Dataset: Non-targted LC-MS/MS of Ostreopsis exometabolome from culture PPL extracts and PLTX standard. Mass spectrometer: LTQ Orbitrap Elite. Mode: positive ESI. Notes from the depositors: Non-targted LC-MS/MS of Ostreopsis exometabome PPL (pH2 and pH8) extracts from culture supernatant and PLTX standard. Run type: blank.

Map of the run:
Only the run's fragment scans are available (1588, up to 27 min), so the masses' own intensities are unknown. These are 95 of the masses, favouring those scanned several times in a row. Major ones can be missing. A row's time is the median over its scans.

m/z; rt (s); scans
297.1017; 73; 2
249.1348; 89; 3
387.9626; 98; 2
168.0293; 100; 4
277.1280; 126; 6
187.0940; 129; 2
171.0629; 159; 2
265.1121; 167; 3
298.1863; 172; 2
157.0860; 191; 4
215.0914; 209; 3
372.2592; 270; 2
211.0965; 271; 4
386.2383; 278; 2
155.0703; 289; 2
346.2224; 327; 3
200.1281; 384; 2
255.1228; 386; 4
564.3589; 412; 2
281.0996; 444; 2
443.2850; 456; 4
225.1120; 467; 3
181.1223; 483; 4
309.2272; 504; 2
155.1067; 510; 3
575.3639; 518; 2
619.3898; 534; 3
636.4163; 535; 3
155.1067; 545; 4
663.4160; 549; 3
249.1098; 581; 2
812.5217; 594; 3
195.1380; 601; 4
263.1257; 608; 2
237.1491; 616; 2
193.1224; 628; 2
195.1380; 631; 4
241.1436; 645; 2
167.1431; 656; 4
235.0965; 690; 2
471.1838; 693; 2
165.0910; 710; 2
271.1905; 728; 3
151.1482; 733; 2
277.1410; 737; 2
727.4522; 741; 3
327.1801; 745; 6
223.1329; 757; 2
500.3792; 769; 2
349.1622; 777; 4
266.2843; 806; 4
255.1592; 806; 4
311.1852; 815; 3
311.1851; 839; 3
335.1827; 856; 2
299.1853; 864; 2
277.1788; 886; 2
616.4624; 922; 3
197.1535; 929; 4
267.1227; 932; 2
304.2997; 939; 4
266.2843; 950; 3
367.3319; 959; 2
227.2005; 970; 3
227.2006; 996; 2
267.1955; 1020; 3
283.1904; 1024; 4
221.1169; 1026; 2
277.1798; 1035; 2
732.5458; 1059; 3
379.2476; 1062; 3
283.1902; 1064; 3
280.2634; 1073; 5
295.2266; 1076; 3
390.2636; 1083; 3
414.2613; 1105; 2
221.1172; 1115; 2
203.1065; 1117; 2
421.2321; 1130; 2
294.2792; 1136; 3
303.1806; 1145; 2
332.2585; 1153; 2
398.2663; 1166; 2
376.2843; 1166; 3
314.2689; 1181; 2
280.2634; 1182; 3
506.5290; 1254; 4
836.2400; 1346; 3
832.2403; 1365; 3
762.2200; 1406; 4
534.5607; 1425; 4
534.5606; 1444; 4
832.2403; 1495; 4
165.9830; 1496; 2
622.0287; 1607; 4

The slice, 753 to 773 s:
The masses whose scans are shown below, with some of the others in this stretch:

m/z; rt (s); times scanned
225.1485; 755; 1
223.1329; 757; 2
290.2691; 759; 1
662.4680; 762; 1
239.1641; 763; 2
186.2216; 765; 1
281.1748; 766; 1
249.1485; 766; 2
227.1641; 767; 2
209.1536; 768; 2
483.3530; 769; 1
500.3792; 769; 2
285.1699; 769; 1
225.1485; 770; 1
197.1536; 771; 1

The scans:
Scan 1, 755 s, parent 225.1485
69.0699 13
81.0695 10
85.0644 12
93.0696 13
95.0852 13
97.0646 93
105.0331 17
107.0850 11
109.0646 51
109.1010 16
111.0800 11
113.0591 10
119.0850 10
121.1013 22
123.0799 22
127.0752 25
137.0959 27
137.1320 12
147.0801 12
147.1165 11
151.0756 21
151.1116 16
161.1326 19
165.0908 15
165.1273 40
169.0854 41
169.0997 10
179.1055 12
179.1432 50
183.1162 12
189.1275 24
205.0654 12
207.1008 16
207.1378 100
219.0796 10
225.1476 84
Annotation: Ion C13H21O3+, likely [M+H]+ of C13H20O3; structure open.
Peaks: 69.0699 = C5H9+; 81.0695 = C6H9+; 85.0644 = C5H9O+; 93.0696 = C7H9+; 95.0852 = C7H11+; 97.0646 = C6H9O+; 105.0331 = C7H5O+; 107.0850 = C8H11+; 109.0646 = C7H9O+; 109.1010 = C8H13+; 111.0800 = C7H11O+; 113.0591 = C6H9O2+; 119.0850 = C9H11+; 121.1013 = C9H13+; 123.0799 = C8H11O+; 127.0752 = C7H11O2+ (loss of C6H10O); 137.0959 = C9H13O+ (loss of C4H8O2); 137.1320 = C10H17+ (loss of C3H4O3); 147.0801 = C10H11O+; 147.1165 = C11H15+ (loss of C2H6O3); 151.0756 = C9H11O2+ (loss of C4H10O); 151.1116 = C10H15O+ (loss of C3H6O2); 161.1326 = C12H17+ (loss of CH2O2 + H2O); 165.0908 = C10H13O2+ (loss of C3H8O); 165.1273 = C11H17O+ (loss of C2H4O2); 169.0854 = C9H13O3+ (loss of C4H8); 179.1055 = C11H15O2+ (loss of C2H6O); 179.1432 = C12H19O+ (loss of CH2O2); 189.1275 = C13H17O+ (loss of 2 H2O); 207.1378 = C13H19O2+ (loss of H2O); 225.1476 = C13H21O3+ (precursor)

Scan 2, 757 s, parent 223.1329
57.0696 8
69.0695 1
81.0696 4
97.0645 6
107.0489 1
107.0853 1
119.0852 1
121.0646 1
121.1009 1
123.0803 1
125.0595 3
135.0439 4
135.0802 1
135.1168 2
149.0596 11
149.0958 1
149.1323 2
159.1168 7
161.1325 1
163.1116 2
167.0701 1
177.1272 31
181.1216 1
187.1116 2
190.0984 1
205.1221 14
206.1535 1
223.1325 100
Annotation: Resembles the [M+H]+ spectrum of Terrecyclic Acid (C=C1C(=O)CC2C3CCC(C(=O)O)C12CC3(C)C, m/z 249.1485); the precursor differs by -C2H2. That gives C13H18O3 ([M+H]+). The formula is firmer than the structure.
Peaks: 69.0695 = C5H9+; 81.0696 = C6H9+; 97.0645 = C6H9O+; 107.0489 = C7H7O+; 107.0853 = C8H11+; 119.0852 = C9H11+; 121.0646 = C8H9O+; 121.1009 = C9H13+; 123.0803 = C8H11O+; 125.0595 = C7H9O2+ (loss of C6H10O); 135.0802 = C9H11O+ (loss of C4H8O2); 135.1168 = C10H15+ (loss of C3H4O3); 149.0596 = C9H9O2+ (loss of C4H10O); 149.0958 = C10H13O+ (loss of C3H6O2); 149.1323 = C11H17+ (loss of C2H2O3); 159.1168 = C12H15+ (loss of CH2O2 + H2O); 161.1325 = C12H17+ (loss of CH2O3); 163.1116 = C11H15O+ (loss of C2H4O2); 167.0701 = C9H11O3+ (loss of C4H8); 177.1272 = C12H17O+ (loss of CH2O2); 181.1216 = C11H17O2+ (loss of C2H2O); 187.1116 = C13H15O+ (loss of 2 H2O); 205.1221 = C13H17O2+ (loss of H2O); 223.1325 = C13H19O3+ (precursor)

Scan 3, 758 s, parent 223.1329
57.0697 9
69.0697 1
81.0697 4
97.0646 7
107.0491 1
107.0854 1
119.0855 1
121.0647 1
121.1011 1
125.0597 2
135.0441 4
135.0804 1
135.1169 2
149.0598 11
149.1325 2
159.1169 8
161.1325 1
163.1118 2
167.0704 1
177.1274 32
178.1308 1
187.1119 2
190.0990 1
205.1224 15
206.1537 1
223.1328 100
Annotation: Ion C13H19O3+, likely [M+H]+ of C13H18O3; structure open.
Peaks: 57.0697 = C4H9+; 81.0697 = C6H9+; 97.0646 = C6H9O+; 119.0855 = C9H11+; 125.0597 = C7H9O2+ (loss of C6H10O); 135.0441 = C8H7O2+ (loss of C5H12O); 135.1169 = C10H15+ (loss of C3H4O3); 149.0598 = C9H9O2+ (loss of C4H10O); 149.1325 = C11H17+ (loss of C2H2O3); 159.1169 = C12H15+ (loss of CH2O2 + H2O); 163.1118 = C11H15O+ (loss of C2H4O2); 177.1274 = C12H17O+ (loss of CH2O2); 187.1119 = C13H15O+ (loss of 2 H2O); 205.1224 = C13H17O2+ (loss of H2O); 223.1328 = C13H19O3+ (precursor)

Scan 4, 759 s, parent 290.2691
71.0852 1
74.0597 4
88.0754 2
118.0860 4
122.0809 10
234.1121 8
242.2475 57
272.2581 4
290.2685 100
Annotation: Ion C16H36NO3+, likely [M+H]+ of C16H35NO3; structure open. Likely class: Organonitrogen compounds.
Possible structures for C16H35NO3 [M+H]+ (probability): N,N-bis(2-hydroxyethyl)dodecan-1-amine oxide, CCCCCCCCCCCC[N+]([O-])(CCO)CCO (49%); none of these (51%)
Peaks: 74.0597 = C3H8NO+; 118.0860 = C5H12NO2+; 122.0809 = C4H12NO3+; 242.2475 = C15H32NO+ (loss of CH4O2); 272.2581 = C16H34NO2+ (loss of H2O); 290.2685 = C16H36NO3+ (precursor)

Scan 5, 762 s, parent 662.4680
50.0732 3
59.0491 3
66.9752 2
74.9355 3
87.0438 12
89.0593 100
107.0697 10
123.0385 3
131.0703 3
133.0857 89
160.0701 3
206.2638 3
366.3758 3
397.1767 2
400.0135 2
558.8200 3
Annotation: Ion C31H68NO13+, likely [M+NH4]+ of C31H64O13; structure open.
Possible structures for C31H64O13 [M+NH4]+ (probability): CCCCCCCOCCOCCOCCOCCOCCOCCOCCOCCOCCOCCOCCOCCO (19%); CC(CO)OCC(C)OCC(C)OCC(C)OCC(C)OCC(C)OCC(C)OCCOCCOCCOCCOCCO (in silico) (7%); none of these (74%)
Peaks: 87.0438 = C4H7O2+; 89.0593 = C4H9O2+; 107.0697 = C4H11O3+; 133.0857 = C6H13O3+

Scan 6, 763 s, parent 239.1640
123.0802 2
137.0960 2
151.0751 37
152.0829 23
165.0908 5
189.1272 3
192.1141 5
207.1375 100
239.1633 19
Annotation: The ion is C14H23O3+.
Peaks: 151.0751 = C9H11O2+ (loss of C5H12O); 152.0829 = C9H12O2+•; 165.0908 = C10H13O2+ (loss of C4H10O); 207.1375 = C13H19O2+ (loss of CH4O); 239.1633 = C14H23O3+ (precursor)

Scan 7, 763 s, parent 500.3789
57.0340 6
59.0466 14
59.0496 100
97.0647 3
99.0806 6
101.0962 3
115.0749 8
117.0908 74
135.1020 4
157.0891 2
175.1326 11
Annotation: [M+NH4]+ of C24H50O9, probably PPG (8), CC(O)COC(C)COC(C)COC(C)COC(C)COC(C)COC(C)COC(C)CO. Likely class: Organooxygen compounds.
Possible structures for C24H50O9 [M+NH4]+ (probability): PPG (8), CC(O)COC(C)COC(C)COC(C)COC(C)COC(C)COC(C)COC(C)CO (84%); none of these (16%)
Peaks: 57.0340 = C3H5O+; 59.0496 = C3H7O+; 99.0806 = C6H11O+; 115.0749 = C6H11O2+; 117.0908 = C6H13O2+; 135.1020 = C6H15O3+; 175.1326 = C9H19O3+

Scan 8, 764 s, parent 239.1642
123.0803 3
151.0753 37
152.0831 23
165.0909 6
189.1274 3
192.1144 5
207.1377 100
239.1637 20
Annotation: The ion is C14H23O3+.
Peaks: 151.0753 = C9H11O2+ (loss of C5H12O); 152.0831 = C9H12O2+•; 165.0909 = C10H13O2+ (loss of C4H10O); 207.1377 = C13H19O2+ (loss of CH4O); 239.1637 = C14H23O3+ (precursor)

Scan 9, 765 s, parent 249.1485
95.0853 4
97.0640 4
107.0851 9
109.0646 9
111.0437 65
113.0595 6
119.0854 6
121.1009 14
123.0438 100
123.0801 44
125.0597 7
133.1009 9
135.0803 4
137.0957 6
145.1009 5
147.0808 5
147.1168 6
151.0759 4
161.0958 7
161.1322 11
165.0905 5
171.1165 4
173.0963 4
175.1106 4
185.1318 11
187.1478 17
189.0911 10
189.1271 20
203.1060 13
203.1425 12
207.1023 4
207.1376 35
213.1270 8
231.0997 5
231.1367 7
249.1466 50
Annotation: The ion is C15H21O3+.
Peaks: 95.0853 = C7H11+; 107.0851 = C8H11+; 109.0646 = C7H9O+; 111.0437 = C6H7O2+; 113.0595 = C6H9O2+; 119.0854 = C9H11+; 121.1009 = C9H13+; 123.0438 = C7H7O2+; 123.0801 = C8H11O+; 125.0597 = C7H9O2+; 133.1009 = C10H13+; 135.0803 = C9H11O+; 137.0957 = C9H13O+; 145.1009 = C11H13+; 147.0808 = C10H11O+; 147.1168 = C11H15+; 161.0958 = C11H13O+ (loss of C4H8O2); 161.1322 = C12H17+ (loss of C3H4O3); 165.0905 = C10H13O2+ (loss of C5H8O); 173.0963 = C12H13O+ (loss of C3H8O2); 175.1106 = C12H15O+ (loss of C3H6O2); 185.1318 = C14H17+ (loss of CH2O2 + H2O); 187.1478 = C14H19+ (loss of CH2O3); 189.0911 = C12H13O2+ (loss of C3H8O); 189.1271 = C13H17O+ (loss of C2H4O2); 203.1060 = C13H15O2+ (loss of C2H6O); 203.1425 = C14H19O+ (loss of CH2O2); 207.1376 = C13H19O2+ (loss of C2H2O); 213.1270 = C15H17O+ (loss of 2 H2O); 231.1367 = C15H19O2+ (loss of H2O); 249.1466 = C15H21O3+ (precursor)

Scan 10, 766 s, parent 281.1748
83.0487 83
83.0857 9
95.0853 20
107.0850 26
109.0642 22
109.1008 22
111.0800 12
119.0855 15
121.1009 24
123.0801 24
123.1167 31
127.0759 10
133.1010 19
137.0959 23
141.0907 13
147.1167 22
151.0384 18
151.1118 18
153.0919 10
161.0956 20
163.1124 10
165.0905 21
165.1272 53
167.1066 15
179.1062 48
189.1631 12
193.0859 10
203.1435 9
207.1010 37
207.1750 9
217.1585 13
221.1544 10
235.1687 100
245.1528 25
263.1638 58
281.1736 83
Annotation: Ion C16H25O4+, likely [M+H]+ of C16H24O4; structure open.
Peaks: 83.0487 = C5H7O+; 83.0857 = C6H11+; 95.0853 = C7H11+; 107.0850 = C8H11+; 109.0642 = C7H9O+; 109.1008 = C8H13+; 111.0800 = C7H11O+; 119.0855 = C9H11+; 121.1009 = C9H13+; 123.0801 = C8H11O+; 123.1167 = C9H15+; 127.0759 = C7H11O2+; 133.1010 = C10H13+; 137.0959 = C9H13O+; 141.0907 = C8H13O2+; 147.1167 = C11H15+; 151.0384 = C8H7O3+; 151.1118 = C10H15O+; 161.0956 = C11H13O+; 165.0905 = C10H13O2+; 165.1272 = C11H17O+; 167.1066 = C10H15O2+; 179.1062 = C11H15O2+; 189.1631 = C14H21+ (loss of C2H4O4); 193.0859 = C11H13O3+ (loss of C5H12O); 203.1435 = C14H19O+ (loss of C2H6O3); 207.1010 = C12H15O3+ (loss of C4H10O); 217.1585 = C15H21O+ (loss of CH2O2 + H2O); 235.1687 = C15H23O2+ (loss of CH2O2); 245.1528 = C16H21O2+ (loss of 2 H2O); 263.1638 = C16H23O3+ (loss of H2O); 281.1736 = C16H25O4+ (precursor)

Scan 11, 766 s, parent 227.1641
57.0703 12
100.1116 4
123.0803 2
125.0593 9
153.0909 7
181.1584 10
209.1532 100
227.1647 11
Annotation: The ion is C13H23O3+.
Peaks: 57.0703 = C4H9+; 125.0593 = C7H9O2+; 153.0909 = C9H13O2+ (loss of C4H10O); 181.1584 = C12H21O+ (loss of CH2O2); 209.1532 = C13H21O2+ (loss of H2O); 227.1647 = C13H23O3+ (precursor)

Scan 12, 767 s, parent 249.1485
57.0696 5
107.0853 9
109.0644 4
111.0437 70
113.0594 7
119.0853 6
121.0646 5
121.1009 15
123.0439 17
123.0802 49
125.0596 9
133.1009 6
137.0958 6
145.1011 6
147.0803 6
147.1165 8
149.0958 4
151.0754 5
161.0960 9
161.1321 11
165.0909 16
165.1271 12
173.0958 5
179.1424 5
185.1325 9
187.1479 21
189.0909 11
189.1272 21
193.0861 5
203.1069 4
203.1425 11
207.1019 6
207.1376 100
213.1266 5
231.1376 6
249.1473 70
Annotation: The ion is C15H21O3+.
Peaks: 57.0696 = C4H9+; 107.0853 = C8H11+; 111.0437 = C6H7O2+; 113.0594 = C6H9O2+; 119.0853 = C9H11+; 121.0646 = C8H9O+; 121.1009 = C9H13+; 123.0439 = C7H7O2+; 123.0802 = C8H11O+; 125.0596 = C7H9O2+; 133.1009 = C10H13+; 137.0958 = C9H13O+; 145.1011 = C11H13+; 147.0803 = C10H11O+; 147.1165 = C11H15+; 149.0958 = C10H13O+; 151.0754 = C9H11O2+ (loss of C6H10O); 161.0960 = C11H13O+ (loss of C4H8O2); 161.1321 = C12H17+ (loss of C3H4O3); 165.0909 = C10H13O2+ (loss of C5H8O); 165.1271 = C11H17O+ (loss of C4H4O2); 173.0958 = C12H13O+ (loss of C3H8O2); 179.1424 = C12H19O+ (loss of C3H2O2); 185.1325 = C14H17+ (loss of CH2O2 + H2O); 187.1479 = C14H19+ (loss of CH2O3); 189.0909 = C12H13O2+ (loss of C3H8O); 189.1272 = C13H17O+ (loss of C2H4O2); 193.0861 = C11H13O3+ (loss of C4H8); 203.1069 = C13H15O2+ (loss of C2H6O); 203.1425 = C14H19O+ (loss of CH2O2); 207.1019 = C12H15O3+ (loss of C3H6); 207.1376 = C13H19O2+ (loss of C2H2O); 213.1266 = C15H17O+ (loss of 2 H2O); 231.1376 = C15H19O2+ (loss of H2O); 249.1473 = C15H21O3+ (precursor)

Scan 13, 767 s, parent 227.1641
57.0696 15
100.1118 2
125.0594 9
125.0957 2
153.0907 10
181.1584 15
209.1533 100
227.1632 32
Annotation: The ion is C13H23O3+.
Peaks: 57.0696 = C4H9+; 125.0594 = C7H9O2+; 153.0907 = C9H13O2+ (loss of C4H10O); 181.1584 = C12H21O+ (loss of CH2O2); 209.1533 = C13H21O2+ (loss of H2O); 227.1632 = C13H23O3+ (precursor)

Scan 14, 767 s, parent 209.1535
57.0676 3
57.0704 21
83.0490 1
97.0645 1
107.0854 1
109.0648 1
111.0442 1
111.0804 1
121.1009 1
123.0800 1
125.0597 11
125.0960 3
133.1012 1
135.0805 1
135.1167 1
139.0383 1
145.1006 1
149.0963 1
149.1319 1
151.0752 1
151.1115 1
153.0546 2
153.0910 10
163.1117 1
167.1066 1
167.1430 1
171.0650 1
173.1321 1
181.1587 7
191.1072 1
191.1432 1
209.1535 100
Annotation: The ion is C13H21O2+.
Peaks: 57.0704 = C4H9+; 107.0854 = C8H11+; 111.0804 = C7H11O+ (loss of C6H10O); 121.1009 = C9H13+ (loss of C4H8O2); 125.0597 = C7H9O2+ (loss of C6H12); 125.0960 = C8H13O+ (loss of C5H8O); 133.1012 = C10H13+ (loss of C3H8O2); 135.0805 = C9H11O+ (loss of C4H10O); 135.1167 = C10H15+ (loss of C3H6O2); 149.0963 = C10H13O+ (loss of C3H8O); 153.0910 = C9H13O2+ (loss of C4H8); 163.1117 = C11H15O+ (loss of C2H6O); 181.1587 = C12H21O+ (loss of CO); 191.1432 = C13H19O+ (loss of H2O); 209.1535 = C13H21O2+ (precursor)

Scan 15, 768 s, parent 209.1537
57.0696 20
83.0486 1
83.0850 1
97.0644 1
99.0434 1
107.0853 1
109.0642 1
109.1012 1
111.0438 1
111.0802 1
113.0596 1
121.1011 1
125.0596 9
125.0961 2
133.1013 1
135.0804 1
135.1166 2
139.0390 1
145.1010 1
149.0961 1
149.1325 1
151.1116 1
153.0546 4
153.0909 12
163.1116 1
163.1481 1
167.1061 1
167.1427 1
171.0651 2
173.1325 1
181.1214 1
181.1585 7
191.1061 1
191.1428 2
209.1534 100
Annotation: The ion is C13H21O2+.
Peaks: 57.0696 = C4H9+; 107.0853 = C8H11+; 111.0802 = C7H11O+ (loss of C6H10O); 113.0596 = C6H9O2+ (loss of C7H12); 121.1011 = C9H13+ (loss of C4H8O2); 125.0596 = C7H9O2+ (loss of C6H12); 125.0961 = C8H13O+ (loss of C5H8O); 133.1013 = C10H13+ (loss of C3H8O2); 135.0804 = C9H11O+ (loss of C4H10O); 135.1166 = C10H15+ (loss of C3H6O2); 149.0961 = C10H13O+ (loss of C3H8O); 151.1116 = C10H15O+ (loss of C3H6O); 153.0909 = C9H13O2+ (loss of C4H8); 163.1116 = C11H15O+ (loss of C2H6O); 173.1325 = C13H17+ (loss of 2 H2O); 181.1585 = C12H21O+ (loss of CO); 191.1428 = C13H19O+ (loss of H2O); 209.1534 = C13H21O2+ (precursor)

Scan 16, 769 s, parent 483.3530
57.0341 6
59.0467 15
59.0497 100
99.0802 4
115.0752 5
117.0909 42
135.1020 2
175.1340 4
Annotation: Appears at about the same time as scan 7, and together they fit one molecule, C24H50O9, as [M+NH4]+ there and [M+H]+ here. [M+H]+ of C24H50O9; best candidate, uncertain: PPG (8), CC(O)COC(C)COC(C)COC(C)COC(C)COC(C)COC(C)COC(C)CO.
Possible structures for C24H50O9 [M+H]+ (probability): PPG (8), CC(O)COC(C)COC(C)COC(C)COC(C)COC(C)COC(C)COC(C)CO (67%); none of these (33%)
Peaks: 57.0341 = C3H5O+; 59.0497 = C3H7O+; 99.0802 = C6H11O+; 115.0752 = C6H11O2+; 117.0909 = C6H13O2+

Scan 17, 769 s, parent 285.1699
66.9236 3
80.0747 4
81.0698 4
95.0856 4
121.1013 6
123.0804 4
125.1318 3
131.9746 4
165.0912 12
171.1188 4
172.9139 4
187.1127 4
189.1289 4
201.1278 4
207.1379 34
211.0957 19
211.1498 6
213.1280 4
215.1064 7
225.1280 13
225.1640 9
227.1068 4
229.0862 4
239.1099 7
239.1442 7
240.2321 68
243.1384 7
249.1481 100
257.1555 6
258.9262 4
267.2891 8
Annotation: [M+H]+ of C15H24O5; a weak lead is Dihydroartemisinin, CC1CCC2C(C)C(O)OC3OC4(C)CCC1C32OO4 or something close to it. A better scan would help confirm this.
Possible structures for C15H24O5 [M+H]+ (probability): Dihydroartemisinin, CC1CCC2C(C)C(O)OC3OC4(C)CCC1C32OO4 (22%); CC1CCC2C(C)CCC3C(C)C(=O)OC(O1)C23OO (6%); none of these (72%)
Peaks: 121.1013 = C9H13+; 165.0912 = C10H13O2+; 207.1379 = C13H19O2+ (loss of C2H6O3); 211.0957 = C11H15O4+ (loss of C4H10O); 215.1064 = C14H15O2+; 249.1481 = C15H21O3+ (loss of 2 H2O)

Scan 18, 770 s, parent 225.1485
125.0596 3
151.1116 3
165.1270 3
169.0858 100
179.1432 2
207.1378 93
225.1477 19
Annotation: Ion C13H21O3+, likely [M+H]+ of C13H20O3; structure open.
Peaks: 169.0858 = C9H13O3+ (loss of C4H8); 207.1378 = C13H19O2+ (loss of H2O); 225.1477 = C13H21O3+ (precursor)

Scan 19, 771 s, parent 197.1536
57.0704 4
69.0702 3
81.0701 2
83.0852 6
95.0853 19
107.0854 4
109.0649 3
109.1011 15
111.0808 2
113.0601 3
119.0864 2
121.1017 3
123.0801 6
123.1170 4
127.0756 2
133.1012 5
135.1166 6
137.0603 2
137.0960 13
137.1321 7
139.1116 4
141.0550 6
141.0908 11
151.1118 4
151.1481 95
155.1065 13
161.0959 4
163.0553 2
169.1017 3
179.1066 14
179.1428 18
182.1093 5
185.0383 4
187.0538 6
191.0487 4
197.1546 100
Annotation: Ion C12H21O2+, likely [M+H]+ of C12H20O2; structure open.
Peaks: 83.0852 = C6H11+; 95.0853 = C7H11+; 107.0854 = C8H11+ (loss of C4H10O2); 109.1011 = C8H13+ (loss of C4H8O2); 123.0801 = C8H11O+ (loss of C4H10O); 123.1170 = C9H15+ (loss of C3H6O2); 133.1012 = C10H13+; 135.1166 = C10H15+ (loss of C2H6O2); 137.0960 = C9H13O+ (loss of C3H8O); 137.1321 = C10H17+ (loss of C2H4O2); 139.1116 = C9H15O+ (loss of C3H6O); 141.0908 = C8H13O2+ (loss of C4H8); 151.1118 = C10H15O+ (loss of C2H6O); 151.1481 = C11H19+ (loss of CH2O2); 155.1065 = C9H15O2+ (loss of C3H6); 179.1428 = C12H19O+ (loss of H2O); 197.1546 = C12H21O2+ (precursor)

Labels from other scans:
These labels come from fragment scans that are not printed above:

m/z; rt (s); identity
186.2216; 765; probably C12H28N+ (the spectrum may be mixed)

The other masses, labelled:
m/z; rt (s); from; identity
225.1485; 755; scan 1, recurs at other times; probably C13H20O3 [M+H]+ (perhaps background, or a peak's tail)
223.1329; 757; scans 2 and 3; probably C13H18O3 [M+H]+
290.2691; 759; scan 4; probably C16H35NO3 [M+H]+
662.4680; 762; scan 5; probably C31H64O13 [M+NH4]+
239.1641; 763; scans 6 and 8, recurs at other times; C14H23O3+ (perhaps background, or a peak's tail)
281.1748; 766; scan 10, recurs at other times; probably C16H24O4 [M+H]+ (perhaps background, or a peak's tail)
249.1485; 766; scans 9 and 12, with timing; probably [M+H-2H2O]+ of the molecule that gives 285.1699 (tentatively Dihydroartemisinin or an isomer)
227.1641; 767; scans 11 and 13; C13H23O3+
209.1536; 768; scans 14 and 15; C13H21O2+
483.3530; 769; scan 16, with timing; probably [M+H]+ of the molecule that gives 500.3792 (likely PPG (8)), usually a lab contaminant
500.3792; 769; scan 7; likely PPG (8), C24H50O9 [M+NH4]+, usually a lab contaminant
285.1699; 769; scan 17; tentatively Dihydroartemisinin or an isomer, C15H24O5 [M+H]+
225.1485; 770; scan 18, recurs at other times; probably C13H20O3 [M+H]+ (perhaps background, or a peak's tail)
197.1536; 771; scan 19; probably C12H20O2 [M+H]+

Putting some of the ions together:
- At 769 s, 2 masses probably come from one molecule, likely PPG (8) (C24H50O9), usually a lab contaminant: 500.3792 [M+NH4]+ and 483.3530 [M+H]+.
- At 769 s, 2 masses probably come from one molecule, tentatively Dihydroartemisinin or an isomer (C15H24O5): 285.1699 [M+H]+ and 249.1485 [M+H-2H2O]+.